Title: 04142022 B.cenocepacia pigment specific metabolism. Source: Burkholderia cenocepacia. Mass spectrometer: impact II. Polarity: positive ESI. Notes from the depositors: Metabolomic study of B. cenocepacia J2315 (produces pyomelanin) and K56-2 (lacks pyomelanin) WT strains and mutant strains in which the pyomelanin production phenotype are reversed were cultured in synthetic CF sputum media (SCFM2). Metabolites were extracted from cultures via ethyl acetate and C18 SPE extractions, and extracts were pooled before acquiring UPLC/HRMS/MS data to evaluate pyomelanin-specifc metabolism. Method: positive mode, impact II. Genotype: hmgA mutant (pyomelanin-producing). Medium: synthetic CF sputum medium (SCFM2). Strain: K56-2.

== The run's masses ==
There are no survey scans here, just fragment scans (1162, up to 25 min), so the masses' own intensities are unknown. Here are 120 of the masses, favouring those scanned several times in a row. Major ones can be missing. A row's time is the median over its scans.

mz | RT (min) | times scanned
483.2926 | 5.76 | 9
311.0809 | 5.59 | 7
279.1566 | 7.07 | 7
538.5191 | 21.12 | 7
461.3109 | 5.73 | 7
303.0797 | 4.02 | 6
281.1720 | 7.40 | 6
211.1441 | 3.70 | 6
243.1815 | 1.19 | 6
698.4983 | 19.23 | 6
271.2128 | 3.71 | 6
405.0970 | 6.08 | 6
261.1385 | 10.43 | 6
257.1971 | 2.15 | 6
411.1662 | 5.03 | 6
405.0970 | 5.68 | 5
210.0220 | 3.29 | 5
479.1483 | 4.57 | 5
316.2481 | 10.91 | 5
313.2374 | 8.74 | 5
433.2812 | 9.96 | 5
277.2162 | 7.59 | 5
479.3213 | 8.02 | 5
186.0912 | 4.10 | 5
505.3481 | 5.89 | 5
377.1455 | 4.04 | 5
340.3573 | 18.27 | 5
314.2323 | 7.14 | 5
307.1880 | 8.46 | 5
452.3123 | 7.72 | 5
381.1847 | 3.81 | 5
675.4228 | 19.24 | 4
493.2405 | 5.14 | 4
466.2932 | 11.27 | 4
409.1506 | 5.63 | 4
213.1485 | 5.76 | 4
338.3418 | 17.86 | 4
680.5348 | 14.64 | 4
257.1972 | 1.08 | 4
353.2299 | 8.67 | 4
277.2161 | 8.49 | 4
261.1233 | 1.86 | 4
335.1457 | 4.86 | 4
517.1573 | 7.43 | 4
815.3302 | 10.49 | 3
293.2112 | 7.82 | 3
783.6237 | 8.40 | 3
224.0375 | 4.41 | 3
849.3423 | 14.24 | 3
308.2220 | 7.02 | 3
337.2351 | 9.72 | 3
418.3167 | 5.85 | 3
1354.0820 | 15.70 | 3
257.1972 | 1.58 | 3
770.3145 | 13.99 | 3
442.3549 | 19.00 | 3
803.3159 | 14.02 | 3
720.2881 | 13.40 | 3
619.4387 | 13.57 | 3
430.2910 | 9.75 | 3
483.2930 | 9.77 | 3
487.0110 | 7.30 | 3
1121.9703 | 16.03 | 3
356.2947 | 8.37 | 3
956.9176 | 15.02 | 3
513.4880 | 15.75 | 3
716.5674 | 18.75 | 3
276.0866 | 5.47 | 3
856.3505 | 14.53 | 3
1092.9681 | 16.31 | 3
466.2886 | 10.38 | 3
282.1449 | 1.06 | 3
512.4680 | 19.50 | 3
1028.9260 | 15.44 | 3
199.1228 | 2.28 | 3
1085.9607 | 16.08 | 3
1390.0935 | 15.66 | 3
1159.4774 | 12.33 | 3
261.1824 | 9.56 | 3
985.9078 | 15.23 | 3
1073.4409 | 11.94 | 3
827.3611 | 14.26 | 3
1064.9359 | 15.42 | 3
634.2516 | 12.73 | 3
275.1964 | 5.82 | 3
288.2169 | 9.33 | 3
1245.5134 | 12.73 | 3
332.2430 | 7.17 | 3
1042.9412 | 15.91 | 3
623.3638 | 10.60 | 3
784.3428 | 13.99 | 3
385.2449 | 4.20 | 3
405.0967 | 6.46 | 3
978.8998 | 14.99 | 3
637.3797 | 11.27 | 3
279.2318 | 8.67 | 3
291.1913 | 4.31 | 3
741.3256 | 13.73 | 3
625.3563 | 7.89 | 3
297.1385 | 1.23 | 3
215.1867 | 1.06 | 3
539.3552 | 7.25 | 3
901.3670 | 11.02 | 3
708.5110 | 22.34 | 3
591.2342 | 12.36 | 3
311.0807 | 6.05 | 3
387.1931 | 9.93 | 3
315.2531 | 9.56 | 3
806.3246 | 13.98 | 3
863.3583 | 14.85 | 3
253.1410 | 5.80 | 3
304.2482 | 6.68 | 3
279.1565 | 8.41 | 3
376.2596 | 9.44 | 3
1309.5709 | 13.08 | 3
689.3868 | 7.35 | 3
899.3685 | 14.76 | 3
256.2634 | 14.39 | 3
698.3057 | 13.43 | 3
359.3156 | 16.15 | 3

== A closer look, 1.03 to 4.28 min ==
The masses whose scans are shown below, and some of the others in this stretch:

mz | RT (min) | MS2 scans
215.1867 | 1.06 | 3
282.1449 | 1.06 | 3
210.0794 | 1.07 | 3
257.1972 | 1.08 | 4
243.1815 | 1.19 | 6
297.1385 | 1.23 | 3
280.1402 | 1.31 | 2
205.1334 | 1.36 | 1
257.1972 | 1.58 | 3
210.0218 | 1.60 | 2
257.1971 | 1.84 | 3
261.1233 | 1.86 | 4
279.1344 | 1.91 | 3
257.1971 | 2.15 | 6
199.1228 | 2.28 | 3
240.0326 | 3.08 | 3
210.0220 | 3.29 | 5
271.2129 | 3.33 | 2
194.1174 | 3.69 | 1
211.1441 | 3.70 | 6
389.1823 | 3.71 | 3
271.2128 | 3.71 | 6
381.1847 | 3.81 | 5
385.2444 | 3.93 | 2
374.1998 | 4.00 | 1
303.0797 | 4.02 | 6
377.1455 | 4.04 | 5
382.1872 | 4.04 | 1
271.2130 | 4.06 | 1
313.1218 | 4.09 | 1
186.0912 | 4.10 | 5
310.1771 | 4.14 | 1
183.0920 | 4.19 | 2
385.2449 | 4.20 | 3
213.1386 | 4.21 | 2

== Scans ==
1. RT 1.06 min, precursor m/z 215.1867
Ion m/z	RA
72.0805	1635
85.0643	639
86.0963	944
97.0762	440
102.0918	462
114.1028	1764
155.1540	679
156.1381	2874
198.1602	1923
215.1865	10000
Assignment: Ion C10H23N4O+, likely [M+H]+ of C10H22N4O; structure open.
Fragment ions:
72.0805 = C4H10N+
85.0643 = C5H9O+
86.0963 = C5H12N+
97.0762 = C5H9N2+
102.0918 = C5H12NO+
114.1028 = C5H12N3+
155.1540 = C9H19N2+ (loss of CH4N2O)
156.1381 = C9H18NO+ (loss of CH5N3)
198.1602 = C10H20N3O+ (loss of NH3)
215.1865 = C10H23N4O+ (precursor)
Chance of each structure for C10H22N4O [M+H]+:
CC(C)CC(=O)NCCCCNC(=N)N (in silico), p=0.10
N-[4-(diaminomethylideneamino)butyl]pentanamide, CCCCC(=O)NCCCCNC(=N)N (in silico), p=0.03
something else, p=0.87

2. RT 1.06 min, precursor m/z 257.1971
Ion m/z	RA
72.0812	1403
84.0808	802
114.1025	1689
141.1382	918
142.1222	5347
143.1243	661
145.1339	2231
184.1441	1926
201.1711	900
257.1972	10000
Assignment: Ion C12H25N4O2+, likely [M+H]+ of C12H24N4O2; structure open.
Fragment ions:
72.0812 = C4H10N+
84.0808 = C5H10N+
114.1025 = C5H12N3+
141.1382 = C8H17N2+
142.1222 = C8H16NO+
145.1339 = C7H17N2O+
184.1441 = C9H18N3O+ (loss of C3H7NO)
201.1711 = C9H21N4O+ (loss of C3H4O)
257.1972 = C12H25N4O2+ (precursor)

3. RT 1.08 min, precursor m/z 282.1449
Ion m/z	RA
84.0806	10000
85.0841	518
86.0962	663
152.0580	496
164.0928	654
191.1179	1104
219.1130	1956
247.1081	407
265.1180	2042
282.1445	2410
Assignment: Ion formula C13H20N3O4+; adduct and structure open. Likely class: Carboxylic acids and derivatives.
Fragment ions:
84.0806 = C5H10N+
86.0962 = C5H12N+
191.1179 = C11H15N2O+ (loss of C2H5NO3)
219.1130 = C12H15N2O2+ (loss of CH5NO2)
247.1081 = C13H15N2O3+ (loss of H2O + NH3)
265.1180 = C13H17N2O4+ (loss of NH3)
282.1445 = C13H20N3O4+ (precursor)

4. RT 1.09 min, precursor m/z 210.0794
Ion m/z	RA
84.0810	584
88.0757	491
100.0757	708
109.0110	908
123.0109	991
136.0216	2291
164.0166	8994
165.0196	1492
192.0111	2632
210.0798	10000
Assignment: Ion formula C7H16NO4S+; adduct and structure open.

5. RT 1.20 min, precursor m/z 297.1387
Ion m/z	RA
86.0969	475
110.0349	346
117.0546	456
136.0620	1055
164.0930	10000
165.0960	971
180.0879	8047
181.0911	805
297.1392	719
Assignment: Best ion formula, uncertain: C12H18N5O4+. The selected precursor is its M+1 isotope peak.

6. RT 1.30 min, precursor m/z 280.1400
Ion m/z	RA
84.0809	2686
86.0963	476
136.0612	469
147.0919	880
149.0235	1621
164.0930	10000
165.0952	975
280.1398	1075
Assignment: Ion C12H18N5O3+, likely [M+H]+ of C12H17N5O3; structure open. Likely class: Purine nucleosides.
Fragment ions:
84.0809 = C5H10N+
86.0963 = C5H12N+
136.0612 = C5H6N5+
147.0919 = C9H11N2+
149.0235 = C8H5O3+
164.0930 = C7H10N5+
280.1398 = C12H18N5O3+ (precursor)
Chance of each structure for C12H17N5O3 [M+H]+:
N6-Ethyl-deoxyadenosine, CCNc1ncnc2c1ncn2C1CC(O)C(CO)O1, p=0.20
something else, p=0.80

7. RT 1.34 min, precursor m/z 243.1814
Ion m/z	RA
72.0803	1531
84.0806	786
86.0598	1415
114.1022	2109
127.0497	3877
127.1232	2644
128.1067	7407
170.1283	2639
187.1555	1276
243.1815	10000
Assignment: Ion C11H23N4O2+, likely [M+H]+ of C11H22N4O2; structure open. Likely class: Carboxylic acids and derivatives.
Fragment ions:
72.0803 = C4H10N+
84.0806 = C5H10N+
86.0598 = C4H8NO+
114.1022 = C5H12N3+
127.0497 = C5H7N2O2+
127.1232 = C7H15N2+
128.1067 = C7H14NO+
170.1283 = C8H16N3O+ (loss of C3H7NO)
187.1555 = C8H19N4O+ (loss of C3H4O)
243.1815 = C11H23N4O2+ (precursor)

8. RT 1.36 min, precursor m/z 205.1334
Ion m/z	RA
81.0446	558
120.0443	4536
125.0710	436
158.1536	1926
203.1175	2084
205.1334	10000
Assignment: Ion C12H17N2O+, likely [M+H]+ of C12H16N2O; structure open.
Fragment ions:
81.0446 = C4H5N2+
120.0443 = C7H6NO+ (loss of C5H11N)
125.0710 = C6H9N2O+ (loss of C6H8)
205.1334 = C12H17N2O+ (precursor)

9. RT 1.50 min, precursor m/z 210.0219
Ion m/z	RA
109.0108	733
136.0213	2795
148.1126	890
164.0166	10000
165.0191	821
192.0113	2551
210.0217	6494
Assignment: Ion C9H8NO3S+, likely [M+H]+ of C9H7NO3S; structure open.
Fragment ions:
109.0108 = C6H5S+
136.0213 = C7H6NS+ (loss of C2H2O3)
164.0166 = C8H6NOS+ (loss of CH2O2)
192.0113 = C9H6NO2S+ (loss of H2O)
210.0217 = C9H8NO3S+ (precursor)
Chance of each structure for C9H7NO3S [M+H]+:
2-(2-oxo-1,3-benzothiazol-3-yl)acetic acid, O=C(O)Cn1c(=O)sc2ccccc21, p=0.17
2-(2-thiophen-2-yl-1,3-oxazol-4-yl)acetic acid, O=C(O)Cc1coc(-c2cccs2)n1, p=0.09
something else, p=0.74

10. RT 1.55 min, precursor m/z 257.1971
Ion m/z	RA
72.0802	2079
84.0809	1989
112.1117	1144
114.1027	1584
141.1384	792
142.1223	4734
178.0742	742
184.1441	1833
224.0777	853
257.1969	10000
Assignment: Ion C12H25N4O2+, likely [M+H]+ of C12H24N4O2; structure open.
Fragment ions:
72.0802 = C4H10N+
84.0809 = C5H10N+
112.1117 = C7H14N+
114.1027 = C5H12N3+
141.1384 = C8H17N2+
142.1223 = C8H16NO+
184.1441 = C9H18N3O+ (loss of C3H7NO)
257.1969 = C12H25N4O2+ (precursor)

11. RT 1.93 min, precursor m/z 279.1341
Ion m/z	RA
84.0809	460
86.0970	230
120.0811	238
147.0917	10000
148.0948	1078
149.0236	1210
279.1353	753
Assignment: [M+H]+ of C14H18N2O4; best candidate, uncertain: alpha-ribazole, Cc1cc2ncn(C3OC(CO)C(O)C3O)c2cc1C. Likely class: Nucleoside and nucleotide analogues.
Fragment ions:
84.0809 = C5H10N+
147.0917 = C9H11N2+
149.0236 = C8H5O3+
279.1353 = C14H19N2O4+ (precursor)
Chance of each structure for C14H18N2O4 [M+H]+:
alpha-ribazole, Cc1cc2ncn(C3OC(CO)C(O)C3O)c2cc1C, p=0.55
something else, p=0.45

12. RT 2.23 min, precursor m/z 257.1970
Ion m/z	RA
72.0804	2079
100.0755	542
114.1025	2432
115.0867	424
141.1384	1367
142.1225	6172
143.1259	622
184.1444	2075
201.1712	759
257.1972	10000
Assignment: Ion C12H25N4O2+, likely [M+H]+ of C12H24N4O2; structure open.
Fragment ions:
72.0804 = C4H10N+
100.0755 = C5H10NO+
114.1025 = C5H12N3+
115.0867 = C5H11N2O+
141.1384 = C8H17N2+
142.1225 = C8H16NO+
184.1444 = C9H18N3O+ (loss of C3H7NO)
201.1712 = C9H21N4O+ (loss of C3H4O)
257.1972 = C12H25N4O2+ (precursor)

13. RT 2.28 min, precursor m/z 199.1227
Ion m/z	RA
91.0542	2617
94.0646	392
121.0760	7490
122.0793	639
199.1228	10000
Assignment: Ion C13H15N2+, likely [M+H]+ of C13H14N2; structure open.
Fragment ions:
91.0542 = C7H7+
94.0646 = C6H8N+
121.0760 = C7H9N2+ (loss of C6H6)
199.1228 = C13H15N2+ (precursor)

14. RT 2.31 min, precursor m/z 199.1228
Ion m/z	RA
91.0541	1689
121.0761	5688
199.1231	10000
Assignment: Ion C13H15N2+, likely [M+H]+ of C13H14N2; structure open.
Fragment ions:
91.0541 = C7H7+
121.0761 = C7H9N2+ (loss of C6H6)
199.1231 = C13H15N2+ (precursor)

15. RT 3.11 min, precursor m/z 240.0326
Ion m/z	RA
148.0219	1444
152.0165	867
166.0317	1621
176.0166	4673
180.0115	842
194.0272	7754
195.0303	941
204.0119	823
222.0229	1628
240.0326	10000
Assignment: Ion C10H10NO4S+, likely [M+H]+ of C10H9NO4S; structure open.
Fragment ions:
148.0219 = C8H6NS+ (loss of C2H4O4)
152.0165 = C7H6NOS+ (loss of C3H4O3)
166.0317 = C8H8NOS+ (loss of C2H2O3)
176.0166 = C9H6NOS+ (loss of CH2O2 + H2O)
180.0115 = C8H6NO2S+ (loss of C2H4O2)
194.0272 = C9H8NO2S+ (loss of CH2O2)
204.0119 = C10H6NO2S+ (loss of 2 H2O)
240.0326 = C10H10NO4S+ (precursor)
Chance of each structure for C10H9NO4S [M+H]+:
3-(1,3-benzothiazol-2-yl)-2,3-dihydroxypropanoic acid, O=C(O)C(O)C(O)c1nc2ccccc2s1, p=0.07
2-hydroxy-2-(3-oxo-4H-1,4-benzothiazin-2-yl)acetic acid, O=C(O)C(O)C1Sc2ccccc2NC1=O, p=0.04
something else, p=0.89

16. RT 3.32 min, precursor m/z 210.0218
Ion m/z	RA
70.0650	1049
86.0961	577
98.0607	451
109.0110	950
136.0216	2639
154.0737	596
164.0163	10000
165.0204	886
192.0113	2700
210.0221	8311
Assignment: Ion C9H8NO3S+, likely [M+H]+ of C9H7NO3S; structure open.
Fragment ions:
109.0110 = C6H5S+
136.0216 = C7H6NS+ (loss of C2H2O3)
164.0163 = C8H6NOS+ (loss of CH2O2)
192.0113 = C9H6NO2S+ (loss of H2O)
210.0221 = C9H8NO3S+ (precursor)
Chance of each structure for C9H7NO3S [M+H]+:
2-(2-oxo-1,3-benzothiazol-3-yl)acetic acid, O=C(O)Cn1c(=O)sc2ccccc21, p=0.17
2-(2-thiophen-2-yl-1,3-oxazol-4-yl)acetic acid, O=C(O)Cc1coc(-c2cccs2)n1, p=0.09
something else, p=0.74

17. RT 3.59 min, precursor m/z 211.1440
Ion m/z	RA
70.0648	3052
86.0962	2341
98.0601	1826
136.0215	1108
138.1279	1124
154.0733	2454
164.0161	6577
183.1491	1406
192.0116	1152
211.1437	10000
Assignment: Ion formula C11H19N2O2+; adduct and structure open. Likely class: Carboxylic acids and derivatives.
Fragment ions:
70.0648 = C4H8N+
86.0962 = C5H12N+
98.0601 = C5H8NO+
138.1279 = C9H16N+ (loss of C2H3NO2)
154.0733 = C7H10N2O2+•
183.1491 = C10H19N2O+ (loss of CO)
211.1437 = C11H19N2O2+ (precursor)

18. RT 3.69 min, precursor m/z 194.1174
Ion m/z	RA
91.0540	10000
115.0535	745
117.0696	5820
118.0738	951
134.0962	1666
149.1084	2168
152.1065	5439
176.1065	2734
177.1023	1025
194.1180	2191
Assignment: Ion C11H16NO2+, likely [M+H]+ of C11H15NO2; structure open. Likely class: Benzene and substituted derivatives.
Fragment ions:
91.0540 = C7H7+
115.0535 = C9H7+
117.0696 = C9H9+ (loss of C2H7NO2)
134.0962 = C9H12N+ (loss of C2H4O2)
152.1065 = C9H14NO+ (loss of C2H2O)
176.1065 = C11H14NO+ (loss of H2O)
194.1180 = C11H16NO2+ (precursor)
Chance of each structure for C11H15NO2 [M+H]+:
N-(1-Hydroxy-3-phenylpropan-2-yl)acetamide, CC(=O)NC(CO)Cc1ccccc1, p=0.50
something else, p=0.50

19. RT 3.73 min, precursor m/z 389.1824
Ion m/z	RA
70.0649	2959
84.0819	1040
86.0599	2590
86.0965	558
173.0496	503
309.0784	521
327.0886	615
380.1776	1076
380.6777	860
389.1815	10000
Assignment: Fragments with one fitting formula: 86.0965 C5H12N+, 86.0599 C4H8NO+, 70.0649 C4H8N+.

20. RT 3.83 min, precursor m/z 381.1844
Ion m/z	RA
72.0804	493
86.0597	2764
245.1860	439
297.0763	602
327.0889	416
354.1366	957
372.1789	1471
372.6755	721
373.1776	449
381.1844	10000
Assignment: Fragments with one fitting formula: 86.0597 C4H8NO+, 72.0804 C4H10N+.

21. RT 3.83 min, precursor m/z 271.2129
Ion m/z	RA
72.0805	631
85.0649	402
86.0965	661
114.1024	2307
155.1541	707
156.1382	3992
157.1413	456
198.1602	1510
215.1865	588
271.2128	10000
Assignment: Ion C13H27N4O2+, likely [M+H]+ of C13H26N4O2; structure open.
Fragment ions:
72.0805 = C4H10N+
85.0649 = C5H9O+
86.0965 = C5H12N+
114.1024 = C5H12N3+
155.1541 = C9H19N2+
156.1382 = C9H18NO+
198.1602 = C10H20N3O+ (loss of C3H7NO)
215.1865 = C10H23N4O+ (loss of C3H4O)
271.2128 = C13H27N4O2+ (precursor)

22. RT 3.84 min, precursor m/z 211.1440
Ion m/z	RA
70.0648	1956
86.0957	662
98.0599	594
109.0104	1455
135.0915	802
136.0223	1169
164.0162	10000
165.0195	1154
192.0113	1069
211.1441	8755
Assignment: Ion formula C11H19N2O2+; adduct and structure open.

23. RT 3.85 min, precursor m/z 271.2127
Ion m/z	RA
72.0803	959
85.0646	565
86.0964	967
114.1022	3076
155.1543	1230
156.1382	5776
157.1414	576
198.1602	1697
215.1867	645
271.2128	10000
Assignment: Ion C13H27N4O2+, likely [M+H]+ of C13H26N4O2; structure open.
Fragment ions:
72.0803 = C4H10N+
85.0646 = C5H9O+
86.0964 = C5H12N+
114.1022 = C5H12N3+
155.1543 = C9H19N2+
156.1382 = C9H18NO+
198.1602 = C10H20N3O+ (loss of C3H7NO)
215.1867 = C10H23N4O+ (loss of C3H4O)
271.2128 = C13H27N4O2+ (precursor)

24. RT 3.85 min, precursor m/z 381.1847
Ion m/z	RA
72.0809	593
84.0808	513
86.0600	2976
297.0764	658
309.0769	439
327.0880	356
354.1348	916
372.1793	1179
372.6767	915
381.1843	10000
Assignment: Fragments with one fitting formula: 86.0600 C4H8NO+, 84.0808 C5H10N+, 72.0809 C4H10N+.

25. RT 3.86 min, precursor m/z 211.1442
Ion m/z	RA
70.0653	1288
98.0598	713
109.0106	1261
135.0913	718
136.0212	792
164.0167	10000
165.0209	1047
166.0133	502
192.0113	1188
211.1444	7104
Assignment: Ion formula C11H19N2O2+; adduct and structure open.

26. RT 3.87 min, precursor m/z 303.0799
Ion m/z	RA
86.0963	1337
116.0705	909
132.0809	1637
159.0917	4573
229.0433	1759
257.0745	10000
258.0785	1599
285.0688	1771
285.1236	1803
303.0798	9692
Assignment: Mass differences fit H2O to 285.0688, CH2O2 to 257.0745. Tentative formulas, best first: C15H15N2O3S+, score 0.65. Top candidate: [M+H]+ of C15H14N2O3S. Under C15H15N2O3S+: assigned product ions: 285.0688 C15H13N2O2S+, 257.0745 C14H13N2OS+, 229.0433 C12H9N2OS+, 159.0917 C10H11N2+, 132.0809 C9H10N+, 116.0705 C5H10NO2+.

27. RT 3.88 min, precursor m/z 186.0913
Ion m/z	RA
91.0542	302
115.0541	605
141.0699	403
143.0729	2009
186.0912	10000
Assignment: Ion C12H12NO+, likely [M+H]+ of C12H11NO; structure open.
Fragment ions:
91.0542 = C7H7+ (loss of C5H5NO)
115.0541 = C9H7+ (loss of C3H5NO)
141.0699 = C11H9+ (loss of CH3NO)
143.0729 = C10H9N+•
186.0912 = C12H12NO+ (precursor)

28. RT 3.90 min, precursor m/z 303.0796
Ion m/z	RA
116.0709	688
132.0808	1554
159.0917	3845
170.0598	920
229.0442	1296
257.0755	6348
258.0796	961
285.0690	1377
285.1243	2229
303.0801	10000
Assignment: Best ion formula, uncertain: C15H15N2O3S+. A better scan would help confirm this.

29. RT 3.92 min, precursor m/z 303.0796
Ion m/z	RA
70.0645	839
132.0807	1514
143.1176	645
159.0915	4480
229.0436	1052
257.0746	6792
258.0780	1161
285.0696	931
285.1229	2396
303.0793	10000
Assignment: Ion C15H15N2O3S+, likely [M+H]+ of C15H14N2O3S; structure open. A better scan would help confirm this.
Fragment ions:
70.0645 = C4H8N+
132.0807 = C9H10N+
159.0915 = C10H11N2+
229.0436 = C12H9N2OS+ (loss of C3H6O2)
257.0746 = C14H13N2OS+ (loss of CH2O2)
285.0696 = C15H13N2O2S+ (loss of H2O)
303.0793 = C15H15N2O3S+ (precursor)

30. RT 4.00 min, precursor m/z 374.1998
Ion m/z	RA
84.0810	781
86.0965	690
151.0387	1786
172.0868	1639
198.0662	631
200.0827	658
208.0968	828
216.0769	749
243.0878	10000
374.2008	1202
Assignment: Fragments with one fitting formula: 172.0868 C10H10N3+, 86.0965 C5H12N+, 84.0810 C5H10N+.

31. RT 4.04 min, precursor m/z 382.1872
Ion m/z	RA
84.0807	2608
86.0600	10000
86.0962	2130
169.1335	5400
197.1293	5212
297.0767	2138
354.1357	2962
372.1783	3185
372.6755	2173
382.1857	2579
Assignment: Fragments with one fitting formula: 169.1335 C9H17N2O+, 86.0962 C5H12N+, 86.0600 C4H8NO+, 84.0807 C5H10N+.

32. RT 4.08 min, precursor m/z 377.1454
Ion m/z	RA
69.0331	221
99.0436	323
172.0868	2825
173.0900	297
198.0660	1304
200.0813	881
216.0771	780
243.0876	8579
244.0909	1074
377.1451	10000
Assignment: Level 2: Riboflavin | C17H20N4O6 | [M+H]+ | Cc1cc2nc3c(=O)[nH]c(=O)nc-3n(CC(O)C(O)C(O)CO)c2cc1C. (Pteridines and derivatives).
Fragment ions:
69.0331 = C4H5O+
99.0436 = C5H7O2+
172.0868 = C10H10N3+
198.0660 = C11H8N3O+
200.0813 = C11H10N3O+
216.0771 = C11H10N3O2+
243.0876 = C12H11N4O2+
377.1451 = C17H21N4O6+ (precursor)

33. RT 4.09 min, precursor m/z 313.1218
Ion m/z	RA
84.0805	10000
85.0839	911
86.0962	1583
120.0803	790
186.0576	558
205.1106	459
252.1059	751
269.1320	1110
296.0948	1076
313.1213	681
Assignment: Best formula C14H20N2O4S as [M+H]+; not identified further.
Fragment ions:
84.0805 = C5H10N+
86.0962 = C5H12N+
120.0803 = C8H10N+
186.0576 = C8H12NO2S+
252.1059 = C13H18NO2S+ (loss of CH3NO2)
269.1320 = C13H21N2O2S+ (loss of CO2)
296.0948 = C14H18NO4S+ (loss of NH3)
313.1213 = C14H21N2O4S+ (precursor)

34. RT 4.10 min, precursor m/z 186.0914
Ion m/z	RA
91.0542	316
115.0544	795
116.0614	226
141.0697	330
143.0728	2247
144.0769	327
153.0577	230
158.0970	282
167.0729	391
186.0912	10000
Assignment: Ion C12H12NO+, likely [M+H]+ of C12H11NO; structure open.
Fragment ions:
91.0542 = C7H7+ (loss of C5H5NO)
115.0544 = C9H7+ (loss of C3H5NO)
116.0614 = C9H8+•
141.0697 = C11H9+ (loss of CH3NO)
143.0728 = C10H9N+•
153.0577 = C11H7N+•
158.0970 = C11H12N+ (loss of CO)
167.0729 = C12H9N+•
186.0912 = C12H12NO+ (precursor)

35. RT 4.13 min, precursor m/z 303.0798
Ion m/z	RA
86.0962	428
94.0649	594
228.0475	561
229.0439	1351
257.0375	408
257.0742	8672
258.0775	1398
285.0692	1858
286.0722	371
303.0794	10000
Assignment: Ion C15H15N2O3S+, likely [M+H]+ of C15H14N2O3S; structure open.
Fragment ions:
94.0649 = C6H8N+
228.0475 = C13H10NOS+ (loss of C2H5NO2)
257.0375 = C13H9N2O2S+ (loss of C2H6O)
257.0742 = C14H13N2OS+ (loss of CH2O2)
285.0692 = C15H13N2O2S+ (loss of H2O)
303.0794 = C15H15N2O3S+ (precursor)

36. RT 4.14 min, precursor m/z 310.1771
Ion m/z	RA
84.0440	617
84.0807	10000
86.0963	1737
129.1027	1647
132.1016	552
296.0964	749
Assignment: Fragments with one fitting formula: 132.1016 C6H14NO2+, 86.0963 C5H12N+, 84.0807 C5H10N+, 84.0440 C4H6NO+. Tentative formulas, best first: C13H29NO5P+, score 0.12.

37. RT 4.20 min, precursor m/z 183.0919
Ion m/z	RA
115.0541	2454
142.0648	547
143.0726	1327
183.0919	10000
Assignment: Ion C12H11N2+, likely [M+H]+ of C12H10N2; structure open.
Fragment ions:
115.0541 = C9H7+ (loss of C3H4N2)
142.0648 = C10H8N+ (loss of C2H3N)
143.0726 = C10H9N+•
183.0919 = C12H11N2+ (precursor)
Chance of each structure for C12H10N2 [M+H]+:
Harman, Cc1nccc2c1[nH]c1ccccc12, p=0.13
2-methyl-1H-benzo[f]benzimidazole, Cc1nc2cc3ccccc3cc2[nH]1, p=0.09
2-methyl-3H-benzo[e]benzimidazole, Cc1nc2c(ccc3ccccc32)[nH]1, p=0.03
something else, p=0.75

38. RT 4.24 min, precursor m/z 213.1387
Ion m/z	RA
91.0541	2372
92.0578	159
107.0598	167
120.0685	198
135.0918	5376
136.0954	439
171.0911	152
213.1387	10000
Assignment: Ion C14H17N2+, likely [M+H]+ of C14H16N2; structure open.
Fragment ions:
91.0541 = C7H7+
135.0918 = C8H11N2+ (loss of C6H6)
213.1387 = C14H17N2+ (precursor)

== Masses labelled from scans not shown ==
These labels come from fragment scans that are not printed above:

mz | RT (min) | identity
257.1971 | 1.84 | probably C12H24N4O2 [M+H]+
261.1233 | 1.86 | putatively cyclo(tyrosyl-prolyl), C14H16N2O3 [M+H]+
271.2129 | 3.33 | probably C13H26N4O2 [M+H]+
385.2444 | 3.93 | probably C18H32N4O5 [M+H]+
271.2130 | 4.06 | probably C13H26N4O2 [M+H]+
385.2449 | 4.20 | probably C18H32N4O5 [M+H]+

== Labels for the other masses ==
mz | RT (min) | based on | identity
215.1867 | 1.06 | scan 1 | probably C10H22N4O [M+H]+
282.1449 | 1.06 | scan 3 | C13H20N3O4+
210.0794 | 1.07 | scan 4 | probably C7H16NO4S+
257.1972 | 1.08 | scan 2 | probably C12H24N4O2 [M+H]+
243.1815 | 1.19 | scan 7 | probably C11H22N4O2 [M+H]+
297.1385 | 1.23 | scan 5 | perhaps an isotope peak of C12H18N5O4+
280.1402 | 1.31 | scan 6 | probably C12H17N5O3 [M+H]+
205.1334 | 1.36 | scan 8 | probably C12H16N2O [M+H]+
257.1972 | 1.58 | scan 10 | probably C12H24N4O2 [M+H]+
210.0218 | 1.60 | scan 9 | probably C9H7NO3S [M+H]+
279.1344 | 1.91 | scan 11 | tentatively alpha-ribazole, C14H18N2O4 [M+H]+
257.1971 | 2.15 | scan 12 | probably C12H24N4O2 [M+H]+
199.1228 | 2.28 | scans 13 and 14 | probably C13H14N2 [M+H]+
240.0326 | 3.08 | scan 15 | probably C10H9NO4S [M+H]+
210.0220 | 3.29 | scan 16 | probably C9H7NO3S [M+H]+
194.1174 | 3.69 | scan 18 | probably C11H15NO2 [M+H]+
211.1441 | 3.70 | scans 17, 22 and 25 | C11H19N2O2+
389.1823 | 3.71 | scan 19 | no label
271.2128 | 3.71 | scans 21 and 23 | probably C13H26N4O2 [M+H]+
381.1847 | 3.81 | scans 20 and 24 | no label
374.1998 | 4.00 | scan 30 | no label
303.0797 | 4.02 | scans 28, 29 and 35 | probably C15H14N2O3S [M+H]+
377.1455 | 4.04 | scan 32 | putatively Riboflavin, C17H20N4O6 [M+H]+
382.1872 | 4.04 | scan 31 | no label
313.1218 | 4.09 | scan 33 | probably C14H20N2O4S [M+H]+
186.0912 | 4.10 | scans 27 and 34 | probably C12H11NO [M+H]+
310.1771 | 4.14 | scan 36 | no label
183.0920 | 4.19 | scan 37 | probably C12H10N2 [M+H]+
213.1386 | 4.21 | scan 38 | probably C14H16N2 [M+H]+